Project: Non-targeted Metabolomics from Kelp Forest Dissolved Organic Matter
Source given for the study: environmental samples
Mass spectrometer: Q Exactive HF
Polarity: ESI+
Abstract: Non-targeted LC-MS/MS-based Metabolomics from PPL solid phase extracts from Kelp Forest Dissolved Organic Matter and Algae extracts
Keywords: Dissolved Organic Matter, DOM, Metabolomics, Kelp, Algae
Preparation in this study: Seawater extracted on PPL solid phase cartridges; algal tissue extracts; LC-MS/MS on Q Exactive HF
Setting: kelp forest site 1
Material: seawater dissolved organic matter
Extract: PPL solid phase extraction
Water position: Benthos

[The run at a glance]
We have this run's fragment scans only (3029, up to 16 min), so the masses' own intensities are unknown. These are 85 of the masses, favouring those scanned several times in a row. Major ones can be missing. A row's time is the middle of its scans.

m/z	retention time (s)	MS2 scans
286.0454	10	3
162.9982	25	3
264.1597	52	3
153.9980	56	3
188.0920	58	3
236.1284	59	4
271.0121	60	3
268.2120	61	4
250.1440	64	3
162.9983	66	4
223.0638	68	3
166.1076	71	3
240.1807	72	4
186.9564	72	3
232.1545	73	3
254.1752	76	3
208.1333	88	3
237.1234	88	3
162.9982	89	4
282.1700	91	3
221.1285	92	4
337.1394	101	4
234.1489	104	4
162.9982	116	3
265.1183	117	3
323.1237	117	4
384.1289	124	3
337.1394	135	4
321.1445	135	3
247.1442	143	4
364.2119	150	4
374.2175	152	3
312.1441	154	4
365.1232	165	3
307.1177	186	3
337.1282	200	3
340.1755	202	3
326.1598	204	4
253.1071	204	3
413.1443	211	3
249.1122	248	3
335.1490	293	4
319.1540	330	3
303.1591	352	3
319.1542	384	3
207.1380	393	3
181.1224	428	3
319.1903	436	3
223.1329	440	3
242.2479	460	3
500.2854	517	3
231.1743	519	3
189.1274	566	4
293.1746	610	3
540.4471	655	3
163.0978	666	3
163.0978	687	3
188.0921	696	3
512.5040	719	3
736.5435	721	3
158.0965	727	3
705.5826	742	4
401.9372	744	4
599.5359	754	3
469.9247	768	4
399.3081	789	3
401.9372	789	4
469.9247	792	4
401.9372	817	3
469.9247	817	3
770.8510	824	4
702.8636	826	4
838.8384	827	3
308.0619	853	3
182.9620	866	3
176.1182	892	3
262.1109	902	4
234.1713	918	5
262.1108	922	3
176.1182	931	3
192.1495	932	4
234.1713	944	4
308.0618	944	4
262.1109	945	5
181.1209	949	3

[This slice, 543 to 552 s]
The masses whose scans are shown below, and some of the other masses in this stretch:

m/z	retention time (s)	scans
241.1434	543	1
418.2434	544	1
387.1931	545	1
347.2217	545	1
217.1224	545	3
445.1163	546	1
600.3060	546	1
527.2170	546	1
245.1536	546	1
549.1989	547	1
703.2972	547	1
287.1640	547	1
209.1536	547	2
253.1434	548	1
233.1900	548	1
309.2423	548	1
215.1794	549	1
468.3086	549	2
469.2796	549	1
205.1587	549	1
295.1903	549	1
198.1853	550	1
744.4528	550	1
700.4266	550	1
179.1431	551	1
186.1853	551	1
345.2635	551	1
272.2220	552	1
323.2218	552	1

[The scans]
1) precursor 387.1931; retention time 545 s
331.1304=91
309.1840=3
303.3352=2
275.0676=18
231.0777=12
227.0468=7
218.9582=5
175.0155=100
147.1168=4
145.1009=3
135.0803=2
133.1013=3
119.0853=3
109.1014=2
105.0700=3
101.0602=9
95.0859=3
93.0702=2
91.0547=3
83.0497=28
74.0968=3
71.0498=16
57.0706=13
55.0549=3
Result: Best ion formula, uncertain: C21H27N2O5+. (p = 0.75).
Fragment ions: 331.1304 C17H19N2O5+; 275.0676 C13H11N2O5+; 231.0777 C12H11N2O3+; 101.0602 C5H9O2+; 83.0497 C5H7O+; 71.0498 C4H7O+; 57.0706 C4H9+

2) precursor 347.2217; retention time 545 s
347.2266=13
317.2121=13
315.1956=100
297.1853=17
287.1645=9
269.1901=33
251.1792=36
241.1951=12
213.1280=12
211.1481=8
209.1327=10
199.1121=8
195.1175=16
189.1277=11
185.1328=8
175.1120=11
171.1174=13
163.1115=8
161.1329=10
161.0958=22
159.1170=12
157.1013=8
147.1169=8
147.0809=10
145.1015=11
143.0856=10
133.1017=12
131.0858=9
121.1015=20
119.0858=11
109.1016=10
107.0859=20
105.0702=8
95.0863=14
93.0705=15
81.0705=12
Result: C21H31O4+; most likely C21H30O4 as [M+H]+. No structure assigned. (p = 0.92).
Fragment ions: 347.2266 C21H31O4+ (precursor); 317.2121 C20H29O3+; 315.1956 C20H27O3+; 297.1853 C20H25O2+; 287.1645 C18H23O3+; 269.1901 C19H25O+; 251.1792 C19H23+; 241.1951 C18H25+; 213.1280 C15H17O+; 211.1481 C16H19+; 199.1121 C14H15O+; 189.1277 C13H17O+; 185.1328 C14H17+; 175.1120 C12H15O+; 171.1174 C13H15+; 163.1115 C11H15O+; 161.1329 C12H17+; 161.0958 C11H13O+; 159.1170 C12H15+; 157.1013 C12H13+; 147.1169 C11H15+; 147.0809 C10H11O+; 145.1015 C11H13+; 143.0856 C11H11+; 133.1017 C10H13+; 131.0858 C10H11+; 121.1015 C9H13+; 119.0858 C9H11+; 109.1016 C8H13+; 107.0859 C8H11+; 105.0702 C8H9+; 95.0863 C7H11+; 93.0705 C7H9+; 81.0705 C6H9+

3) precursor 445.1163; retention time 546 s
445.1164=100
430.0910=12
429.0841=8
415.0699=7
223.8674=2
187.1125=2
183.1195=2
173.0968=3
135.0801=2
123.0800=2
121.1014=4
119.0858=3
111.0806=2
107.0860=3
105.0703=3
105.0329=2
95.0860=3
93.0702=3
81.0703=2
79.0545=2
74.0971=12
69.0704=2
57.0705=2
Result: Low-mass fragments fit 121.1014 C9H13+, 119.0858 C9H11+, 111.0806 C7H11O+, 107.0860 C8H11+, 105.0703 C8H9+, 95.0860 C7H11+, 93.0702 C7H9+, 81.0703 C6H9+, 79.0545 C6H7+, 74.0971 C4H12N+, 69.0704 C5H9+, 57.0705 C4H9+. Formula: undetermined. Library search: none.

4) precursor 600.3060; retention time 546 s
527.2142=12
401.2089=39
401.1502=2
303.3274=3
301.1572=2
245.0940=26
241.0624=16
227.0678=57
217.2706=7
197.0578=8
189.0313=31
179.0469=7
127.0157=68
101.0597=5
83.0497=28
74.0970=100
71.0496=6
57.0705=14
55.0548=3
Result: Low-mass fragments fit 101.0597 C5H9O2+, 83.0497 C5H7O+, 74.0970 C4H12N+, 71.0496 C4H7O+. Candidate ion formulas, none certain: C26H52NO10P2+, score 0.34; C31H48NNaO7P+, score 0.25. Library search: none.

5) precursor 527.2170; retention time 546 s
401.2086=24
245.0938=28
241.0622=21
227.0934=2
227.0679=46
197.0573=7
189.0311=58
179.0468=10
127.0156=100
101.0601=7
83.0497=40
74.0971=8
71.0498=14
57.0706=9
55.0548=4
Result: C22H41O10P2+; most likely C22H40O10P2 as [M+H]+. No structure assigned. (p = 0.90).
Fragment ions: 401.2086 C20H34O6P+; 245.0938 C11H18O4P+; 241.0622 C11H14O4P+; 227.0679 C7H16O6P+; 197.0573 C6H14O5P+; 189.0311 C7H10O4P+; 179.0468 C6H12O4P+; 127.0156 C2H8O4P+; 101.0601 C5H9O2+; 83.0497 C5H7O+; 71.0498 C4H7O+; 57.0706 C4H9+
Structure candidates for C22H40O10P2 [M+H]+, most likely first: COP(=O)(OC)OCC(CO)(CO)COP(=O)(OC)Oc1ccc(C(C)(C)C)cc1C(C)(C)C (in silico), p=13%; COP(=O)(OC)OCC(CO)(CO)COP(=O)(OC)Oc1c(C(C)(C)C)cccc1C(C)(C)C (in silico), p=4%; something else, p=83%

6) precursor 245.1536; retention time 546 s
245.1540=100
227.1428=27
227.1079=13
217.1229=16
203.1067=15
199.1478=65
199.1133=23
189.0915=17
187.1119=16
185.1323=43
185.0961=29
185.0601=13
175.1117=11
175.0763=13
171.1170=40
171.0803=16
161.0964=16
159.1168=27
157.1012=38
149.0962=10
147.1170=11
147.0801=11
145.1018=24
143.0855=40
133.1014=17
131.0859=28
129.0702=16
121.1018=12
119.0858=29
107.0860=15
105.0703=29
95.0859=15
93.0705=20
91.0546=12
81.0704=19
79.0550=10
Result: Ion formula C16H21O2+; adduct and structure open. (p = 1.00).
Fragment ions: 245.1540 C16H21O2+ (precursor); 227.1428 C16H19O+; 217.1229 C14H17O2+; 203.1067 C13H15O2+; 199.1478 C15H19+; 189.0915 C12H13O2+; 187.1119 C13H15O+; 185.1323 C14H17+; 185.0961 C13H13O+; 175.1117 C12H15O+; 175.0763 C11H11O2+; 171.1170 C13H15+; 171.0803 C12H11O+; 161.0964 C11H13O+; 159.1168 C12H15+; 157.1012 C12H13+; 149.0962 C10H13O+; 147.1170 C11H15+; 147.0801 C10H11O+; 145.1018 C11H13+; 143.0855 C11H11+; 133.1014 C10H13+; 131.0859 C10H11+; 129.0702 C10H9+; 121.1018 C9H13+; 119.0858 C9H11+; 107.0860 C8H11+; 105.0703 C8H9+; 95.0859 C7H11+; 93.0705 C7H9+; 91.0546 C7H7+; 81.0704 C6H9+; 79.0550 C6H7+

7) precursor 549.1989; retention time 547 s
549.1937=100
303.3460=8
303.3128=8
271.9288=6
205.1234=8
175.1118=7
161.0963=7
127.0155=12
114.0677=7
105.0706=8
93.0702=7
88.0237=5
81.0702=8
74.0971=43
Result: Elutes with scan 5, and the two masses fit one molecule, C22H40O10P2, as [M+H]+ there and [M+Na]+ here. Going by this scan only: Low-mass fragments fit 105.0706 C8H9+, 93.0702 C7H9+, 81.0702 C6H9+, 74.0971 C4H12N+. Formula: undetermined. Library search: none.

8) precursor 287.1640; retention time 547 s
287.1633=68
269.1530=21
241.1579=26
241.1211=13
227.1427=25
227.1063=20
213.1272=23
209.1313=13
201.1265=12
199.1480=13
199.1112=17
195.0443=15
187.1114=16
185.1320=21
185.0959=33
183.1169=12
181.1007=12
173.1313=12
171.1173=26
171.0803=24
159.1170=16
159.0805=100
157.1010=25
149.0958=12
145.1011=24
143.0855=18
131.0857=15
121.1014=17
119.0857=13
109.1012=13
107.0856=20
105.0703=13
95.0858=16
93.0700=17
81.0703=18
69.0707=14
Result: C18H23O3+; most likely C18H22O3 as [M+H]+. No structure assigned. (p = 0.84). Likely class: Prenol lipids.
Fragment ions: 287.1633 C18H23O3+ (precursor); 227.1427 C16H19O+; 227.1063 C15H15O2+; 213.1272 C15H17O+; 199.1480 C15H19+; 187.1114 C13H15O+; 185.1320 C14H17+; 185.0959 C13H13O+; 183.1169 C14H15+; 181.1007 C14H13+; 171.1173 C13H15+; 171.0803 C12H11O+; 159.1170 C12H15+; 159.0805 C11H11O+; 157.1010 C12H13+; 149.0958 C10H13O+; 145.1011 C11H13+; 143.0855 C11H11+; 131.0857 C10H11+; 121.1014 C9H13+; 119.0857 C9H11+; 109.1012 C8H13+; 107.0856 C8H11+; 105.0703 C8H9+; 95.0858 C7H11+; 93.0700 C7H9+; 81.0703 C6H9+; 69.0707 C5H9+
Structure candidates for C18H22O3 [M+H]+, most likely first: Cc1ccc2c(c1)C(=O)CC1C(C)(C(=O)O)CCCC21C, p=10%; CC(=O)c1ccc2c(c1)C1(C)CCCC2(C)C1CC(=O)O, p=5%; something else, p=85%

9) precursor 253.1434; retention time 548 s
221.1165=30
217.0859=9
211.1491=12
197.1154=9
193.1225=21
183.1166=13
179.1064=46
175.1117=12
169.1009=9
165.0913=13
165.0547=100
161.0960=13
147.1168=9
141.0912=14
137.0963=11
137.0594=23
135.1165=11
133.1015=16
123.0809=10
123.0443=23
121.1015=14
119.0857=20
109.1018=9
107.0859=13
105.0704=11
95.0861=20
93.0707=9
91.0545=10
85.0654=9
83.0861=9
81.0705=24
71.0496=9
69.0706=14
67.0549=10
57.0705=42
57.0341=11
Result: C14H21O4+; most likely C14H20O4 as [M+H]+. No structure assigned. (p = 0.82).
Fragment ions: 193.1225 C12H17O2+; 179.1064 C11H15O2+; 175.1117 C12H15O+; 169.1009 C13H13+; 165.0913 C10H13O2+; 165.0547 C9H9O3+; 161.0960 C11H13O+; 147.1168 C11H15+; 141.0912 C8H13O2+; 137.0963 C9H13O+; 137.0594 C8H9O2+; 135.1165 C10H15+; 133.1015 C10H13+; 123.0809 C8H11O+; 123.0443 C7H7O2+; 121.1015 C9H13+; 119.0857 C9H11+; 109.1018 C8H13+; 107.0859 C8H11+; 105.0704 C8H9+; 95.0861 C7H11+; 93.0707 C7H9+; 91.0545 C7H7+; 85.0654 C5H9O+; 83.0861 C6H11+; 81.0705 C6H9+; 71.0496 C4H7O+; 69.0706 C5H9+; 67.0549 C5H7+; 57.0705 C4H9+; 57.0341 C3H5O+

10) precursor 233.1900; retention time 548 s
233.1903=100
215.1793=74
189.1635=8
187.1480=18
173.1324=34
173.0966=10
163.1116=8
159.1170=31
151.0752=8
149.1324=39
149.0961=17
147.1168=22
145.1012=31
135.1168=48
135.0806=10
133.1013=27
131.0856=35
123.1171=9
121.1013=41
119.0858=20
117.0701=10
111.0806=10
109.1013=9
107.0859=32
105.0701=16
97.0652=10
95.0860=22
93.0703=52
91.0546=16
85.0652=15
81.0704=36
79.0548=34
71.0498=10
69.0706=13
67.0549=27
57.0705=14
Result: Ion formula C16H25O+; adduct and structure open. (p = 1.00).
Fragment ions: 233.1903 C16H25O+ (precursor); 215.1793 C16H23+; 189.1635 C14H21+; 187.1480 C14H19+; 173.1324 C13H17+; 163.1116 C11H15O+; 159.1170 C12H15+; 149.1324 C11H17+; 149.0961 C10H13O+; 147.1168 C11H15+; 145.1012 C11H13+; 135.1168 C10H15+; 135.0806 C9H11O+; 133.1013 C10H13+; 131.0856 C10H11+; 123.1171 C9H15+; 121.1013 C9H13+; 119.0858 C9H11+; 117.0701 C9H9+; 111.0806 C7H11O+; 109.1013 C8H13+; 107.0859 C8H11+; 105.0701 C8H9+; 97.0652 C6H9O+; 95.0860 C7H11+; 93.0703 C7H9+; 91.0546 C7H7+; 85.0652 C5H9O+; 81.0704 C6H9+; 79.0548 C6H7+; 71.0498 C4H7O+; 69.0706 C5H9+; 67.0549 C5H7+; 57.0705 C4H9+

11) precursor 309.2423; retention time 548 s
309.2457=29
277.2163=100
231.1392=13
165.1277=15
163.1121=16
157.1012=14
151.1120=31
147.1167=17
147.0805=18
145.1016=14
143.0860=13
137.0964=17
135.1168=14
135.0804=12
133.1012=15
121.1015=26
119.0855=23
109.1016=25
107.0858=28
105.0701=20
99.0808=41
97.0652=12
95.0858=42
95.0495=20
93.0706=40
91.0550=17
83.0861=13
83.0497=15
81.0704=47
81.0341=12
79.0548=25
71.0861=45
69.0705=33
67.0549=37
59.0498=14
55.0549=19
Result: A weak lead: FA 18:3;O methyl ester, C19H32O3, [M+H]+. (p = 0.62).
Fragment ions: 309.2457 C19H33O3+ (precursor); 277.2163 C18H29O2+; 165.1277 C11H17O+; 163.1121 C11H15O+; 157.1012 C12H13+; 151.1120 C10H15O+; 147.1167 C11H15+; 147.0805 C10H11O+; 145.1016 C11H13+; 143.0860 C11H11+; 137.0964 C9H13O+; 135.1168 C10H15+; 135.0804 C9H11O+; 133.1012 C10H13+; 121.1015 C9H13+; 119.0855 C9H11+; 109.1016 C8H13+; 107.0858 C8H11+; 105.0701 C8H9+; 99.0808 C6H11O+; 97.0652 C6H9O+; 95.0858 C7H11+; 95.0495 C6H7O+; 93.0706 C7H9+; 91.0550 C7H7+; 83.0861 C6H11+; 83.0497 C5H7O+; 81.0704 C6H9+; 81.0341 C5H5O+; 79.0548 C6H7+; 71.0861 C5H11+; 69.0705 C5H9+; 67.0549 C5H7+; 59.0498 C3H7O+; 55.0549 C4H7+

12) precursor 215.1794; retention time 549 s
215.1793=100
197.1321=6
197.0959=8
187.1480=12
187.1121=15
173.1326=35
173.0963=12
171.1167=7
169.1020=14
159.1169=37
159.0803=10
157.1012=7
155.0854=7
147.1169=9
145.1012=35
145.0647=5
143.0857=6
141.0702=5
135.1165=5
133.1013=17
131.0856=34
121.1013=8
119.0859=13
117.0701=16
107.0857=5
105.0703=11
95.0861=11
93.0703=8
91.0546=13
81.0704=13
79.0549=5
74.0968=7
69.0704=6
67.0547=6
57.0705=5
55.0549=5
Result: Ion formula C16H23+; adduct and structure open. (p = 1.00).
Fragment ions: 215.1793 C16H23+ (precursor); 187.1480 C14H19+; 173.1326 C13H17+; 171.1167 C13H15+; 159.1169 C12H15+; 157.1012 C12H13+; 147.1169 C11H15+; 145.1012 C11H13+; 143.0857 C11H11+; 135.1165 C10H15+; 133.1013 C10H13+; 131.0856 C10H11+; 121.1013 C9H13+; 119.0859 C9H11+; 117.0701 C9H9+; 107.0857 C8H11+; 105.0703 C8H9+; 95.0861 C7H11+; 93.0703 C7H9+; 91.0546 C7H7+; 81.0704 C6H9+; 79.0549 C6H7+; 69.0704 C5H9+; 67.0547 C5H7+; 57.0705 C4H9+; 55.0549 C4H7+

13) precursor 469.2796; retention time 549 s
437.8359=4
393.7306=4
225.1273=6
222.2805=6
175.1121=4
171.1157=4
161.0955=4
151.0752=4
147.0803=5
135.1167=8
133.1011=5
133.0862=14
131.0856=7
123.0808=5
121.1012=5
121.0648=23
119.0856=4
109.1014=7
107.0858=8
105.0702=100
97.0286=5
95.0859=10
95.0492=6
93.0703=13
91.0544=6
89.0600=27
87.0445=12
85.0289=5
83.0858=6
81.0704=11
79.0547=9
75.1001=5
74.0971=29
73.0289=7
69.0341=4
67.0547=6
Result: Best ion formula, uncertain: C25H41O8+. (p = 0.66).
Fragment ions: 225.1273 C16H17O+; 161.0955 C11H13O+; 151.0752 C9H11O2+; 147.0803 C10H11O+; 135.1167 C10H15+; 133.1011 C10H13+; 133.0862 C6H13O3+; 131.0856 C10H11+; 123.0808 C8H11O+; 121.1012 C9H13+; 121.0648 C8H9O+; 109.1014 C8H13+; 107.0858 C8H11+; 105.0702 C8H9+; 97.0286 C5H5O2+; 95.0859 C7H11+; 95.0492 C6H7O+; 93.0703 C7H9+; 91.0544 C7H7+; 89.0600 C4H9O2+; 87.0445 C4H7O2+; 85.0289 C4H5O2+; 83.0858 C6H11+; 81.0704 C6H9+; 79.0547 C6H7+; 73.0289 C3H5O2+; 69.0341 C4H5O+; 67.0547 C5H7+

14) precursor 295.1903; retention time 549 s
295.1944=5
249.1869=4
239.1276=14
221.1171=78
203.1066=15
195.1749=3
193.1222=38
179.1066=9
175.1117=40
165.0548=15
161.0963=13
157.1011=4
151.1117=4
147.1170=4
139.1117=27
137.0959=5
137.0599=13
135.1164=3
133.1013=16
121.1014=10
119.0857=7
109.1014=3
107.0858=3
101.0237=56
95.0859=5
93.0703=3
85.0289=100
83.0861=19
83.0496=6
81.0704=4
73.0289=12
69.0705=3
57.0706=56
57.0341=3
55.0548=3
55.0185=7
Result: C17H27O4+; most likely C17H26O4 as [M+H]+. No structure assigned. (p = 0.88).
Fragment ions: 295.1944 C17H27O4+ (precursor); 239.1276 C13H19O4+; 221.1171 C13H17O3+; 193.1222 C12H17O2+; 179.1066 C11H15O2+; 175.1117 C12H15O+; 165.0548 C9H9O3+; 161.0963 C11H13O+; 147.1170 C11H15+; 139.1117 C9H15O+; 137.0959 C9H13O+; 137.0599 C8H9O2+; 133.1013 C10H13+; 121.1014 C9H13+; 119.0857 C9H11+; 101.0237 C4H5O3+; 95.0859 C7H11+; 85.0289 C4H5O2+; 83.0861 C6H11+; 83.0496 C5H7O+; 73.0289 C3H5O2+; 57.0706 C4H9+; 55.0185 C3H3O+

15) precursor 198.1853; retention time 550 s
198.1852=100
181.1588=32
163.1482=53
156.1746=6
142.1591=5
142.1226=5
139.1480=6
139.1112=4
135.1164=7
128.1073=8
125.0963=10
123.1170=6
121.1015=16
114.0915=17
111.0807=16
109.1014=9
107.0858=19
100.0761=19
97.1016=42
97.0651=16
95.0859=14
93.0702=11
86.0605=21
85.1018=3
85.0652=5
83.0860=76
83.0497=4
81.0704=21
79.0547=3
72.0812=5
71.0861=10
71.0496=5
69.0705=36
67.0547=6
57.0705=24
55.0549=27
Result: Ion formula C12H24NO+; adduct and structure open. (p = 1.00).
Fragment ions: 198.1852 C12H24NO+ (precursor); 181.1588 C12H21O+; 163.1482 C12H19+; 156.1746 C10H22N+; 142.1591 C9H20N+; 142.1226 C8H16NO+; 139.1480 C10H19+; 139.1112 C9H15O+; 135.1164 C10H15+; 128.1073 C7H14NO+; 125.0963 C8H13O+; 123.1170 C9H15+; 121.1015 C9H13+; 114.0915 C6H12NO+; 111.0807 C7H11O+; 109.1014 C8H13+; 107.0858 C8H11+; 100.0761 C5H10NO+; 97.1016 C7H13+; 97.0651 C6H9O+; 95.0859 C7H11+; 93.0702 C7H9+; 86.0605 C4H8NO+; 85.0652 C5H9O+; 83.0860 C6H11+; 83.0497 C5H7O+; 81.0704 C6H9+; 79.0547 C6H7+; 72.0812 C4H10N+; 71.0861 C5H11+; 71.0496 C4H7O+; 69.0705 C5H9+; 67.0547 C5H7+; 57.0705 C4H9+; 55.0549 C4H7+

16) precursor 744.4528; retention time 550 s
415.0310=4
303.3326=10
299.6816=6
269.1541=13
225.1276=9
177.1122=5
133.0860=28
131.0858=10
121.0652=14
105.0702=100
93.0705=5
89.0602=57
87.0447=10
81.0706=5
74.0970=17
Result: C38H66NO13+; most likely C38H62O13 as [M+NH4]+. No structure assigned. (p = 0.88).
Fragment ions: 269.1541 C18H21O2+; 225.1276 C16H17O+; 177.1122 C8H17O4+; 133.0860 C6H13O3+; 131.0858 C10H11+; 121.0652 C8H9O+; 105.0702 C8H9+; 93.0705 C7H9+; 89.0602 C4H9O2+; 87.0447 C4H7O2+; 81.0706 C6H9+
Structure candidates for C38H62O13 [M+NH4]+, most likely first: CC(c1ccccc1)c1ccc(OCCOCCOCCOCCOCCOCCOCCOCCOCCOCCOCCOCCO)cc1 (in silico), p=13%; OCCOCCOCCOCCOCCOCCOCCOCCOCCOCCOCCOCCOc1ccc(CCc2ccccc2)cc1 (in silico), p=4%; something else, p=83%

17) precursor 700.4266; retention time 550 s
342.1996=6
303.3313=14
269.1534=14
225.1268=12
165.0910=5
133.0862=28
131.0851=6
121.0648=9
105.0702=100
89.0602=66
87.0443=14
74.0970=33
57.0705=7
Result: Best ion formula, uncertain: C36H62NO12+. (p = 0.82).
Fragment ions: 269.1534 C18H21O2+; 165.0910 C10H13O2+; 133.0862 C6H13O3+; 131.0851 C10H11+; 121.0648 C8H9O+; 105.0702 C8H9+; 89.0602 C4H9O2+; 87.0443 C4H7O2+; 57.0705 C4H9+

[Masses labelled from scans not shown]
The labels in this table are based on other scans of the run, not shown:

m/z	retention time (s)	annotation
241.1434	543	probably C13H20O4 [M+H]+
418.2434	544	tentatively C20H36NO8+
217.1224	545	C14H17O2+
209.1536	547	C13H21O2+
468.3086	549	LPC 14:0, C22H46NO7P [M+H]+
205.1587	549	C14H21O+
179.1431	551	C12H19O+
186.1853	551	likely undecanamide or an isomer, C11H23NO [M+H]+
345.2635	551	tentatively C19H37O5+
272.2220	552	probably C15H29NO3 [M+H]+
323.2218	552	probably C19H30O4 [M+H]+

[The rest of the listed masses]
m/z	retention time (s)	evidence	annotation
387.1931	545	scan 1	tentatively C21H27N2O5+
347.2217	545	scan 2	probably C21H30O4 [M+H]+
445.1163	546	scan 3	no label
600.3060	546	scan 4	no label
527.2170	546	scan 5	probably C22H40O10P2 [M+H]+
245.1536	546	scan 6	C16H21O2+
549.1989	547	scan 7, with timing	probably [M+Na]+ of the molecule that gives 527.2170 (C22H40O10P2)
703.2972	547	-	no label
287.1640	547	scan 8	probably C18H22O3 [M+H]+
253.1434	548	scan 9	probably C14H20O4 [M+H]+
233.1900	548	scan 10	C16H25O+
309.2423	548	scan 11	tentatively FA 18:3;O methyl ester, C19H32O3 [M+H]+
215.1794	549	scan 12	C16H23+
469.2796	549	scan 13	tentatively C25H41O8+
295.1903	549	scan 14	probably C17H26O4 [M+H]+
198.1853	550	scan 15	C12H24NO+
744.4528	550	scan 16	probably C38H62O13 [M+NH4]+
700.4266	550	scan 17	tentatively C36H62NO12+

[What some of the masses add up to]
- At 546 s, 2 masses probably come from one molecule, C22H40O10P2: 527.2170 [M+H]+ and 549.1989 [M+Na]+.